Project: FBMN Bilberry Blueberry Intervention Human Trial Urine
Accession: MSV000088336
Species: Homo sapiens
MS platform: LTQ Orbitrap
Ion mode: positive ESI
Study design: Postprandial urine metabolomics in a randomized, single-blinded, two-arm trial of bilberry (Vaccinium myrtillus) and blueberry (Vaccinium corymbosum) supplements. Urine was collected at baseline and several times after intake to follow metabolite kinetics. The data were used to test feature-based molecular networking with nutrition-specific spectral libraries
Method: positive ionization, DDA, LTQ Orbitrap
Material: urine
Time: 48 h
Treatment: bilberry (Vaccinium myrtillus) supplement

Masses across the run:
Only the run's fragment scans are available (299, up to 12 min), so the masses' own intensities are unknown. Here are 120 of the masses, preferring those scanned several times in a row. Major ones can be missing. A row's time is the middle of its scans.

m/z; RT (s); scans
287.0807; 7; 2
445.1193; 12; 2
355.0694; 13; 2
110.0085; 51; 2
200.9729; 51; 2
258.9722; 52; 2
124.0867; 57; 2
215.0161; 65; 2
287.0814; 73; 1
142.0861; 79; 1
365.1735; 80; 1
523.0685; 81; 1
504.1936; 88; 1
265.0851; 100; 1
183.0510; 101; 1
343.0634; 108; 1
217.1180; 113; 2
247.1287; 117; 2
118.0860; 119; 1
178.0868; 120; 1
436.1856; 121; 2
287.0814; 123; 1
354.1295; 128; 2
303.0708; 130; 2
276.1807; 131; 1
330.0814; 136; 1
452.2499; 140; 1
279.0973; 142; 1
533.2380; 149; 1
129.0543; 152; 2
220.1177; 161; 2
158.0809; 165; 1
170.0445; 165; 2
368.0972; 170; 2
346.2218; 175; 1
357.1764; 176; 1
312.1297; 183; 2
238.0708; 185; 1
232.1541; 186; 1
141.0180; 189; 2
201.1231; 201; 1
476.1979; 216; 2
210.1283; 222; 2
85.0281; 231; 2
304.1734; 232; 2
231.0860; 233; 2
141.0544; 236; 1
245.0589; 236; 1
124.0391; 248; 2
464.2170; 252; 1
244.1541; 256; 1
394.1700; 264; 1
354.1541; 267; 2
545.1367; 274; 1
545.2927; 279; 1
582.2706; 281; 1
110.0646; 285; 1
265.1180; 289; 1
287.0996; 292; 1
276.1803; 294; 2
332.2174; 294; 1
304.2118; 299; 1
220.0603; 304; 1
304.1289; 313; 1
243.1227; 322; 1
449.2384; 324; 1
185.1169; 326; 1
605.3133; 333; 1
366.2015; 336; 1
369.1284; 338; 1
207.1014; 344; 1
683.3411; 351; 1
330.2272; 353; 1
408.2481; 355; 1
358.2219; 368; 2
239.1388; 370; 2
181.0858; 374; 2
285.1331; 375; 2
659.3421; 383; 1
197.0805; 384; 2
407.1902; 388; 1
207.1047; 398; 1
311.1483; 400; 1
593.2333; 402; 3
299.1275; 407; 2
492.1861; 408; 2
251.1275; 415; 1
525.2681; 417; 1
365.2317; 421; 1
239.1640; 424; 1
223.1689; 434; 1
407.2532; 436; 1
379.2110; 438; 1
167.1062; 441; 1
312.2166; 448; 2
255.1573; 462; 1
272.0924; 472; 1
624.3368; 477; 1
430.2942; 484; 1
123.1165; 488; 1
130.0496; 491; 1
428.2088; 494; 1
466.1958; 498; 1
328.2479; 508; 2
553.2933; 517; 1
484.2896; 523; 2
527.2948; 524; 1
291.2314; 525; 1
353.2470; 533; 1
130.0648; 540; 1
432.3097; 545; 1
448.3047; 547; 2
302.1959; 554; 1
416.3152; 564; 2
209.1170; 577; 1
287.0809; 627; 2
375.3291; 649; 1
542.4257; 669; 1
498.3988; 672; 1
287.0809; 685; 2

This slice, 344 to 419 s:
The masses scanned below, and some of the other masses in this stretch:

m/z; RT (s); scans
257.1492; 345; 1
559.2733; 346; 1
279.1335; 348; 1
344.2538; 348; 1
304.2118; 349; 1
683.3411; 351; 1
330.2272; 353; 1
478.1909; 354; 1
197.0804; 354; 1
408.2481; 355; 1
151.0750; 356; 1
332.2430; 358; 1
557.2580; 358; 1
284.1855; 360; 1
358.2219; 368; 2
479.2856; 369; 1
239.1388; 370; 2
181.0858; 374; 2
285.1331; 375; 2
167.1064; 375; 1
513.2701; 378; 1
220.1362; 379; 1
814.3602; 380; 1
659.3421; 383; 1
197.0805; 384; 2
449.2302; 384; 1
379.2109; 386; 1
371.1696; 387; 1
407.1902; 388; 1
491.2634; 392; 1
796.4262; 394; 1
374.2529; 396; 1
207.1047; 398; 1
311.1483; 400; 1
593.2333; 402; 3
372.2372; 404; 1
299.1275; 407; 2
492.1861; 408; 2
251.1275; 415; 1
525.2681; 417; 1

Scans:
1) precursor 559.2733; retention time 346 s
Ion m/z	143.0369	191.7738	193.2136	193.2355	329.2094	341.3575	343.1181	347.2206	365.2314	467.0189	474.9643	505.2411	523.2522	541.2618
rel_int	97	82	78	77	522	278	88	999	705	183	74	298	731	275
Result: Composition C27H43O12+; not identified further. Likely class: Steroids and steroid derivatives.
Assigned peaks: m/z 541.2618 C27H41O11+ | m/z 523.2522 C27H39O10+ | m/z 505.2411 C27H37O9+ | m/z 365.2314 C21H33O5+ | m/z 347.2206 C21H31O4+ | m/z 329.2094 C21H29O3+

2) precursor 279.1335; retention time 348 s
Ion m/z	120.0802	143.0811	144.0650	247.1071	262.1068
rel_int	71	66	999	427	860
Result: Composition C14H19N2O4+; not identified further. Likely class: Carboxylic acids and derivatives.
Assigned peaks: m/z 262.1068 C14H16NO4+ | m/z 247.1071 C13H15N2O3+ | m/z 144.0650 C6H10NO3+ | m/z 143.0811 C6H11N2O2+ | m/z 120.0802 C8H10N+

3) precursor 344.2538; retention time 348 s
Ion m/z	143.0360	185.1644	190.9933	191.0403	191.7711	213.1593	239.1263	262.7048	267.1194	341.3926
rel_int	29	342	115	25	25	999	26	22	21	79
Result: Tentative composition C17H34N3O4+.
Chance of each structure for C17H33N3O4 [M+H]+: Val-Ile-Ile, CCC(C)C(NC(=O)C(NC(=O)C(N)C(C)C)C(C)CC)C(=O)O: 6% | Ile-Val-Leu, CCC(C)C(N)C(=O)NC(C(=O)NC(CC(C)C)C(=O)O)C(C)C: 4% | none of these: 90%
Assigned peaks: m/z 213.1593 C11H21N2O2+ | m/z 185.1644 C10H21N2O+

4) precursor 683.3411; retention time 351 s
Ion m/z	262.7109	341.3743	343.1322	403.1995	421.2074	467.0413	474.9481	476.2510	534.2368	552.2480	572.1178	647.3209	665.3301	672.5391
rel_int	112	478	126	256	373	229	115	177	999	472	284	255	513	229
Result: Precursor loses H2O to 665.3301, 2 H2O to 647.3209.

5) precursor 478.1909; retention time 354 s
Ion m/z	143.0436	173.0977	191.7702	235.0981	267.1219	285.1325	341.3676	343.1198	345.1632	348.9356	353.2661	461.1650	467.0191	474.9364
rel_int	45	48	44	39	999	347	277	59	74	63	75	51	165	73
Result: Likely formula C20H28O12 ([M+NH4]+, ion C20H32NO12+).
Assigned peaks: m/z 461.1650 C20H29O12+ | m/z 285.1325 C14H21O6+ | m/z 267.1219 C14H19O5+

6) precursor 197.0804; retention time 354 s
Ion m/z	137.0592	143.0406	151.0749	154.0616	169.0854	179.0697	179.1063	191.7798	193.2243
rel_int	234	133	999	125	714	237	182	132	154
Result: Likely formula C10H12O4 ([M+H]+, ion C10H13O4+).
Chance of each structure for C10H12O4 [M+H]+: Xanthoxylin, COc1cc(O)c(C(C)=O)c(OC)c1: 21% | none of these: 79%
Assigned peaks: m/z 179.0697 C10H11O3+ | m/z 169.0854 C9H13O3+ | m/z 154.0616 C8H10O3+• | m/z 151.0749 C9H11O2+ | m/z 137.0592 C8H9O2+

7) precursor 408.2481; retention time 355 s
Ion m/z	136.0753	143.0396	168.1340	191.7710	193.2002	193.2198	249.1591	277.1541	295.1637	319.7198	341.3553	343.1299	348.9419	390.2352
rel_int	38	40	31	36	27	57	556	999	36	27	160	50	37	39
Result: Likely formula C21H33N3O5 ([M+H]+, ion C21H34N3O5+). A better scan would help confirm this.
Chance of each structure for C21H33N3O5 [M+H]+: Neurotensin 11-13, CCC(C)C(NC(=O)C(N)Cc1ccc(O)cc1)C(=O)NC(CC(C)C)C(=O)O: 12% | Tyr-Leu-Leu, CC(C)CC(NC(=O)C(CC(C)C)NC(=O)C(N)Cc1ccc(O)cc1)C(=O)O: 5% | CCC(C)C(NC(=O)C(NC(=O)C(O)C(N)Cc1ccccc1)C(C)C)C(=O)O: 5% | Leu-Tyr-Leu, CC(C)CC(N)C(=O)NC(Cc1ccc(O)cc1)C(=O)NC(CC(C)C)C(=O)O: 4% | Tyr-Leu-Ile, CCC(C)C(NC(=O)C(CC(C)C)NC(=O)C(N)Cc1ccc(O)cc1)C(=O)O: 3% | none of these: 71%
Assigned peaks: m/z 277.1541 C15H21N2O3+ | m/z 249.1591 C14H21N2O2+

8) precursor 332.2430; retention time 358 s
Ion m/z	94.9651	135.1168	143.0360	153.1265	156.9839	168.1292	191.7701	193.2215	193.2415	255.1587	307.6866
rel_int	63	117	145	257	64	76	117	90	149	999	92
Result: Composition C17H34NO5+; not identified further.
Assigned peaks: m/z 255.1587 C14H23O4+ | m/z 153.1265 C10H17O+ | m/z 135.1168 C10H15+

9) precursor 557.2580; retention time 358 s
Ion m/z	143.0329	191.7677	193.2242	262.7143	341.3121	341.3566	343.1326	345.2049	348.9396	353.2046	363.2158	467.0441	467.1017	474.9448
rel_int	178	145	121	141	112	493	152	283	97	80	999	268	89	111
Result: Tentative composition C27H41O12+. Much of the strong signal is not assigned to this ion.

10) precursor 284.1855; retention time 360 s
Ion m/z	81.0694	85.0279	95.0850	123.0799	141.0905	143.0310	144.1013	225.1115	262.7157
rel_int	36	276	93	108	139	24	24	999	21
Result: Composition C15H26NO4+; not identified further. Likely class: Fatty Acyls.
Assigned peaks: m/z 225.1115 C12H17O4+ | m/z 141.0905 C8H13O2+ | m/z 123.0799 C8H11O+ | m/z 95.0850 C7H11+ | m/z 85.0279 C4H5O2+

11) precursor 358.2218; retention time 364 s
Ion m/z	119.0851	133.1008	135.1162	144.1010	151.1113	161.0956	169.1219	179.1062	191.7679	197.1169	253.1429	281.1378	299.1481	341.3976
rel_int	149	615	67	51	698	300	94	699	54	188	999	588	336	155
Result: Composition C18H32NO6+; not identified further.
Assigned peaks: m/z 299.1481 C15H23O6+ | m/z 281.1378 C15H21O5+ | m/z 253.1429 C14H21O4+ | m/z 197.1169 C11H17O3+ | m/z 179.1062 C11H15O2+ | m/z 169.1219 C10H17O2+ | m/z 161.0956 C11H13O+ | m/z 151.1113 C10H15O+ | m/z 135.1162 C10H15+ | m/z 133.1008 C10H13+ | m/z 119.0851 C9H11+

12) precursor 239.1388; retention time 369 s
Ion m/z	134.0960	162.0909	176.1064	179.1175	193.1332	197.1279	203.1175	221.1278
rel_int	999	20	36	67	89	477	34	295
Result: Likely formula C12H18N2O3 ([M+H]+, ion C12H19N2O3+).
Chance of each structure for C12H18N2O3 [M+H]+: CC(=O)NC(CCCCn1cccc1)C(=O)O (in silico): 18% | none of these: 82%
Assigned peaks: m/z 221.1278 C12H17N2O2+ | m/z 197.1279 C10H17N2O2+ | m/z 193.1332 C11H17N2O+ | m/z 179.1175 C10H15N2O+ | m/z 134.0960 C9H12N+

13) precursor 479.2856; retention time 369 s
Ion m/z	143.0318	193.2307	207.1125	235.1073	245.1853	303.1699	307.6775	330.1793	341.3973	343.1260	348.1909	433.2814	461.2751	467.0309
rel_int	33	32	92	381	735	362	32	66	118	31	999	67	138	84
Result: Likely formula C24H38N4O6 ([M+H]+, ion C24H39N4O6+).
Assigned peaks: m/z 461.2751 C24H37N4O5+ | m/z 433.2814 C23H37N4O4+ | m/z 348.1909 C18H26N3O4+ | m/z 330.1793 C18H24N3O3+ | m/z 303.1699 C17H23N2O3+ | m/z 245.1853 C12H25N2O3+ | m/z 235.1073 C12H15N2O3+ | m/z 207.1125 C11H15N2O2+

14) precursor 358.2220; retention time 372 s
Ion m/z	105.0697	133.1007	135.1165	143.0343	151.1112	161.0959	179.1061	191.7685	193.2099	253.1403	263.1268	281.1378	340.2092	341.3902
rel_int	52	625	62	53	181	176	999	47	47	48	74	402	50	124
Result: Likely formula C18H28O6 ([M+NH4]+, ion C18H32NO6+).
Assigned peaks: m/z 281.1378 C15H21O5+ | m/z 263.1268 C15H19O4+ | m/z 179.1061 C11H15O2+ | m/z 161.0959 C11H13O+ | m/z 151.1112 C10H15O+ | m/z 143.0343 C6H7O4+ | m/z 135.1165 C10H15+ | m/z 133.1007 C10H13+ | m/z 105.0697 C8H9+

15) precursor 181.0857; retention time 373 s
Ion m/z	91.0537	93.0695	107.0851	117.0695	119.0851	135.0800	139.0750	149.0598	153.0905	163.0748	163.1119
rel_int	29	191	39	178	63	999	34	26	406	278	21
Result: Composition C10H13O3+; not identified further.
Assigned peaks: m/z 163.0748 C10H11O2+ | m/z 153.0905 C9H13O2+ | m/z 135.0800 C9H11O+ | m/z 119.0851 C9H11+ | m/z 117.0695 C9H9+ | m/z 93.0695 C7H9+

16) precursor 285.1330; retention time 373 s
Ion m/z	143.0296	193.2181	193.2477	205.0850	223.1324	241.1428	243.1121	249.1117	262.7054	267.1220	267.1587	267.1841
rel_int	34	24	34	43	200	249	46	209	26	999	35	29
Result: Likely formula C14H20O6 ([M+H]+, ion C14H21O6+).
Assigned peaks: m/z 267.1220 C14H19O5+ | m/z 249.1117 C14H17O4+ | m/z 241.1428 C13H21O4+ | m/z 223.1324 C13H19O3+ | m/z 205.0850 C12H13O3+

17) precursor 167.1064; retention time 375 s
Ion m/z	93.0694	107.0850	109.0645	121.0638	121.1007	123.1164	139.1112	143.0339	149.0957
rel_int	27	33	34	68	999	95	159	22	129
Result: Likely formula C10H14O2 ([M+H]+, ion C10H15O2+).
Assigned peaks: m/z 149.0957 C10H13O+ | m/z 139.1112 C9H15O+ | m/z 123.1164 C9H15+ | m/z 121.1007 C9H13+ | m/z 121.0638 C8H9O+

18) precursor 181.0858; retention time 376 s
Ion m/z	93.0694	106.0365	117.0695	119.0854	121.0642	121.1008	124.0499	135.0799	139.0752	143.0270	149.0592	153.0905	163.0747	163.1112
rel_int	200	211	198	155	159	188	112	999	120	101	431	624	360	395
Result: Likely formula C10H12O3 ([M+H]+, ion C10H13O3+).
Assigned peaks: m/z 163.0747 C10H11O2+ | m/z 153.0905 C9H13O2+ | m/z 149.0592 C9H9O2+ | m/z 139.0752 C8H11O2+ | m/z 135.0799 C9H11O+ | m/z 121.0642 C8H9O+ | m/z 119.0854 C9H11+ | m/z 117.0695 C9H9+ | m/z 93.0694 C7H9+

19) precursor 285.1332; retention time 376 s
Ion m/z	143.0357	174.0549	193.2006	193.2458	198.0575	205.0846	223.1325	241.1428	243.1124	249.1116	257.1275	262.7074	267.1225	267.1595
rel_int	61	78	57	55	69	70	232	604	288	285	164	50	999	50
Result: Likely formula C14H20O6 ([M+H]+, ion C14H21O6+).
Assigned peaks: m/z 267.1225 C14H19O5+ | m/z 249.1116 C14H17O4+ | m/z 241.1428 C13H21O4+ | m/z 223.1325 C13H19O3+ | m/z 205.0846 C12H13O3+

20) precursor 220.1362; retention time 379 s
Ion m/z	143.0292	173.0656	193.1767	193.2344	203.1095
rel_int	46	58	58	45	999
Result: Composition C10H22NO2S+; not identified further.
Assigned peaks: m/z 203.1095 C10H19O2S+

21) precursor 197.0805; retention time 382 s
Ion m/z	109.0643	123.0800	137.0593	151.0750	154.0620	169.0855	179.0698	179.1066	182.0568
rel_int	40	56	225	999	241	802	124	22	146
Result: Likely formula C10H12O4 ([M+H]+, ion C10H13O4+).
Chance of each structure for C10H12O4 [M+H]+: 2,6-dimethoxy-3,5-dimethylcyclohexa-2,5-diene-1,4-dione, COC1=C(C)C(=O)C(C)=C(OC)C1=O: 7% | Aurantiogliocladin, COC1=C(OC)C(=O)C(C)=C(C)C1=O: 5% | 4,5-dimethoxy-3,6-dimethylcyclohexa-3,5-diene-1,2-dione, COC1=C(C)C(=O)C(=O)C(C)=C1OC: 4% | none of these: 84%
Assigned peaks: m/z 182.0568 C9H10O4+• | m/z 179.0698 C10H11O3+ | m/z 169.0855 C9H13O3+ | m/z 154.0620 C8H10O3+• | m/z 151.0750 C9H11O2+ | m/z 137.0593 C8H9O2+ | m/z 123.0800 C8H11O+ | m/z 109.0643 C7H9O+

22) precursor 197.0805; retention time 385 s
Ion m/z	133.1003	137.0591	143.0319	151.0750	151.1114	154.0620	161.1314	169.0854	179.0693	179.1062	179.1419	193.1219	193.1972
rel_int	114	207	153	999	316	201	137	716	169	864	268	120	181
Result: Likely formula C10H12O4 ([M+H]+, ion C10H13O4+).
Chance of each structure for C10H12O4 [M+H]+: Cantharidin, CC12C(=O)OC(=O)C1(C)C1CCC2O1: 43% | none of these: 57%
Assigned peaks: m/z 179.0693 C10H11O3+ | m/z 169.0854 C9H13O3+ | m/z 154.0620 C8H10O3+• | m/z 151.0750 C9H11O2+ | m/z 137.0591 C8H9O2+

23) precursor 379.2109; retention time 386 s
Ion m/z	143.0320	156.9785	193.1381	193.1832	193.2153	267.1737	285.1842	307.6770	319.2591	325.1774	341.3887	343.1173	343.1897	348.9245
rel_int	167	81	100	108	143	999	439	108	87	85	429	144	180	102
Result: [M+H]+ of C21H30O6; a weak lead is 6-beta-Hydroxycortisol, CC12CCC(=O)C=C1C(O)CC1C2C(O)CC2(C)C1CCC2(O)C(=O)CO or something close to it. Likely class: Steroids and steroid derivatives.
Chance of each structure for C21H30O6 [M+H]+: 6-beta-Hydroxycortisol, CC12CCC(=O)C=C1C(O)CC1C2C(O)CC2(C)C1CCC2(O)C(=O)CO: 43% | COC(=O)OC1CCC2(C)C(=CC(O)C3C4CCC(=O)C4(C)CC(O)C32)C1: 11% | CC12CCC(=O)C=C1CCC1C2C(O)CC2(C)C1CCC2(O)C(=O)C(O)O: 6% | CC12CC(O)C(=O)C=C1CCC1C2C(O)CC2(C)C1CCC2(O)C(=O)CO: 4% | none of these: 36%
Assigned peaks: m/z 343.1897 C21H27O4+ | m/z 285.1842 C19H25O2+ | m/z 267.1737 C19H23O+

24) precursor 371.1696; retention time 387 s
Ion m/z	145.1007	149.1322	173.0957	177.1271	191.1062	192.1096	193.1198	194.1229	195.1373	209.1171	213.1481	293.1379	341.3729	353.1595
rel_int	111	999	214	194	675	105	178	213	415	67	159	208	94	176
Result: Composition C18H27O8+; not identified further.
Assigned peaks: m/z 353.1595 C18H25O7+ | m/z 293.1379 C16H21O5+ | m/z 213.1481 C12H21O3+ | m/z 209.1171 C12H17O3+ | m/z 195.1373 C12H19O2+ | m/z 191.1062 C12H15O2+ | m/z 177.1271 C12H17O+ | m/z 173.0957 C12H13O+ | m/z 149.1322 C11H17+ | m/z 145.1007 C11H13+

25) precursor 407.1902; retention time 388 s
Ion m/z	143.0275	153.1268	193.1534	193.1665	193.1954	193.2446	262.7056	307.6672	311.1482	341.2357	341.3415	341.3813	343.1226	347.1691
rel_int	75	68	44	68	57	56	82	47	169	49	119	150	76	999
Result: Tentative composition C18H31O10+. Another ion of the same compound would help confirm this.
Assigned peaks: m/z 347.1691 C16H27O8+ | m/z 311.1482 C16H23O6+ | m/z 193.1954 C14H25+ | m/z 153.1268 C10H17O+

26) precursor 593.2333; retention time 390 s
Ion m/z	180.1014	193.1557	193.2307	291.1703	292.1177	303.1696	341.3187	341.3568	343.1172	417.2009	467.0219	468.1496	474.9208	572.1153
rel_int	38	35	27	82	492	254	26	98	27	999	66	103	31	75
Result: Precursor loses C6H8O6 to 417.2009. Formula candidates: C28H37N2O12+, score 0.69. Under C28H37N2O12+: fragments: 468.1496 C21H26NO11+, 417.2009 C22H29N2O6+, 303.1696 C17H23N2O3+, 292.1177 C15H18NO5+, 291.1703 C16H23N2O3+.

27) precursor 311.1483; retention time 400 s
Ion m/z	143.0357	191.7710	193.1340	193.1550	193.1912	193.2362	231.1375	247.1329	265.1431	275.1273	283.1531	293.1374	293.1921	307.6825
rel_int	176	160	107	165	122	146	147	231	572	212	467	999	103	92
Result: Likely formula C16H22O6 ([M+H]+, ion C16H23O6+).
Assigned peaks: m/z 293.1374 C16H21O5+ | m/z 283.1531 C15H23O5+ | m/z 275.1273 C16H19O4+ | m/z 265.1431 C15H21O4+ | m/z 247.1329 C15H19O3+ | m/z 231.1375 C15H19O2+

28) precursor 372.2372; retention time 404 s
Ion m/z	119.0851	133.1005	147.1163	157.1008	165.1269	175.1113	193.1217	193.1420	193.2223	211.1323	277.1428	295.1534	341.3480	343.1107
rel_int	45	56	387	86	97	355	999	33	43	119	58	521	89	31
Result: Tentative composition C19H34NO6+.
Assigned peaks: m/z 295.1534 C16H23O5+ | m/z 277.1428 C16H21O4+ | m/z 211.1323 C12H19O3+ | m/z 193.1217 C12H17O2+ | m/z 175.1113 C12H15O+ | m/z 165.1269 C11H17O+ | m/z 157.1008 C12H13+ | m/z 147.1163 C11H15+ | m/z 133.1005 C10H13+ | m/z 119.0851 C9H11+

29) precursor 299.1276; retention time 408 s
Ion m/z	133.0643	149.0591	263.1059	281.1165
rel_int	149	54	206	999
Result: Composition C18H19O4+; not identified further.
Assigned peaks: m/z 281.1165 C18H17O3+ | m/z 263.1059 C18H15O2+ | m/z 149.0591 C9H9O2+ | m/z 133.0643 C9H9O+

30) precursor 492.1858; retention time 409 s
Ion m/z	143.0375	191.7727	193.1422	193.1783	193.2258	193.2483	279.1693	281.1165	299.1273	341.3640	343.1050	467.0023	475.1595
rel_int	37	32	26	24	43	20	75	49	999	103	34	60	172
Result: Likely formula C24H26O10 ([M+NH4]+, ion C24H30NO10+). A better scan would help confirm this.
Assigned peaks: m/z 475.1595 C24H27O10+ | m/z 299.1273 C18H19O4+ | m/z 281.1165 C18H17O3+

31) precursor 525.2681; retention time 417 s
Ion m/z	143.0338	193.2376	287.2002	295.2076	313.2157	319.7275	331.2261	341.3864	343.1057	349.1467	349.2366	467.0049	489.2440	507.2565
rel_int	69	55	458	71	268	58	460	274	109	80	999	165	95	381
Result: Likely formula C27H40O10 ([M+H]+, ion C27H41O10+).
Chance of each structure: CC12CC(=O)C3C(CCC4CC(O)CCC43C)C1CCC2C(=O)COC1OC(C(=O)O)C(O)C(O)C1O as [M+H]+: 37% | Cortolone-3-glucuronide, CC12CC(OC3OC(C(=O)O)C(O)C(O)C3O)CCC1CCC1C2C(=O)CC2(C)C1CCC2(O)C(O)CO as [M+H-H2O]+: 8% | none of these: 55%
Assigned peaks: m/z 507.2565 C27H39O9+ | m/z 349.2366 C21H33O4+ | m/z 331.2261 C21H31O3+ | m/z 313.2157 C21H29O2+ | m/z 287.2002 C19H27O2+ | m/z 143.0338 C6H7O4+

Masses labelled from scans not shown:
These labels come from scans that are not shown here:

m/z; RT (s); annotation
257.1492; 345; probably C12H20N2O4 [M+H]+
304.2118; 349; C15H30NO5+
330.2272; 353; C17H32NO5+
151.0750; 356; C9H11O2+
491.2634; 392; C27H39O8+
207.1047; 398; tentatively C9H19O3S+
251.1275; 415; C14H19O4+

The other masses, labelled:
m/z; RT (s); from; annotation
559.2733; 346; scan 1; C27H43O12+
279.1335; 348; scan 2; C14H19N2O4+
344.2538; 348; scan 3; tentatively C17H34N3O4+
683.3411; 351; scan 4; unknown
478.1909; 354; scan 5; probably C20H28O12 [M+NH4]+
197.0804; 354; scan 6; probably C10H12O4 [M+H]+
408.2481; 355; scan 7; probably C21H33N3O5 [M+H]+
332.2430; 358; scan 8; C17H34NO5+
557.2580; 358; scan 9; tentatively C27H41O12+ (the spectrum may be mixed)
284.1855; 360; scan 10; C15H26NO4+
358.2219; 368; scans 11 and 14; probably C18H28O6 [M+NH4]+
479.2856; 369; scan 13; probably C24H38N4O6 [M+H]+
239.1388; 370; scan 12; probably C12H18N2O3 [M+H]+
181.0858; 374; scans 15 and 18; probably C10H12O3 [M+H]+
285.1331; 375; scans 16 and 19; probably C14H20O6 [M+H]+
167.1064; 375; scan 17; probably C10H14O2 [M+H]+
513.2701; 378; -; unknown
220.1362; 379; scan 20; C10H22NO2S+
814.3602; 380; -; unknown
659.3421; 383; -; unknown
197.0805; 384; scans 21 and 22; probably C10H12O4 [M+H]+
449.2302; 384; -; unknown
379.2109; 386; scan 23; tentatively 6-beta-Hydroxycortisol or an isomer, C21H30O6 [M+H]+
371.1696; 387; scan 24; C18H27O8+
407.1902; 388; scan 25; tentatively C18H31O10+
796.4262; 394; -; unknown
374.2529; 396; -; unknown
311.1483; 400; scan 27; probably C16H22O6 [M+H]+
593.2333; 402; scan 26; unknown
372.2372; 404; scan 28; tentatively C19H34NO6+
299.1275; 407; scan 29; C18H19O4+
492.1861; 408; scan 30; probably C24H26O10 [M+NH4]+
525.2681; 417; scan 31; probably C27H40O10 [M+H]+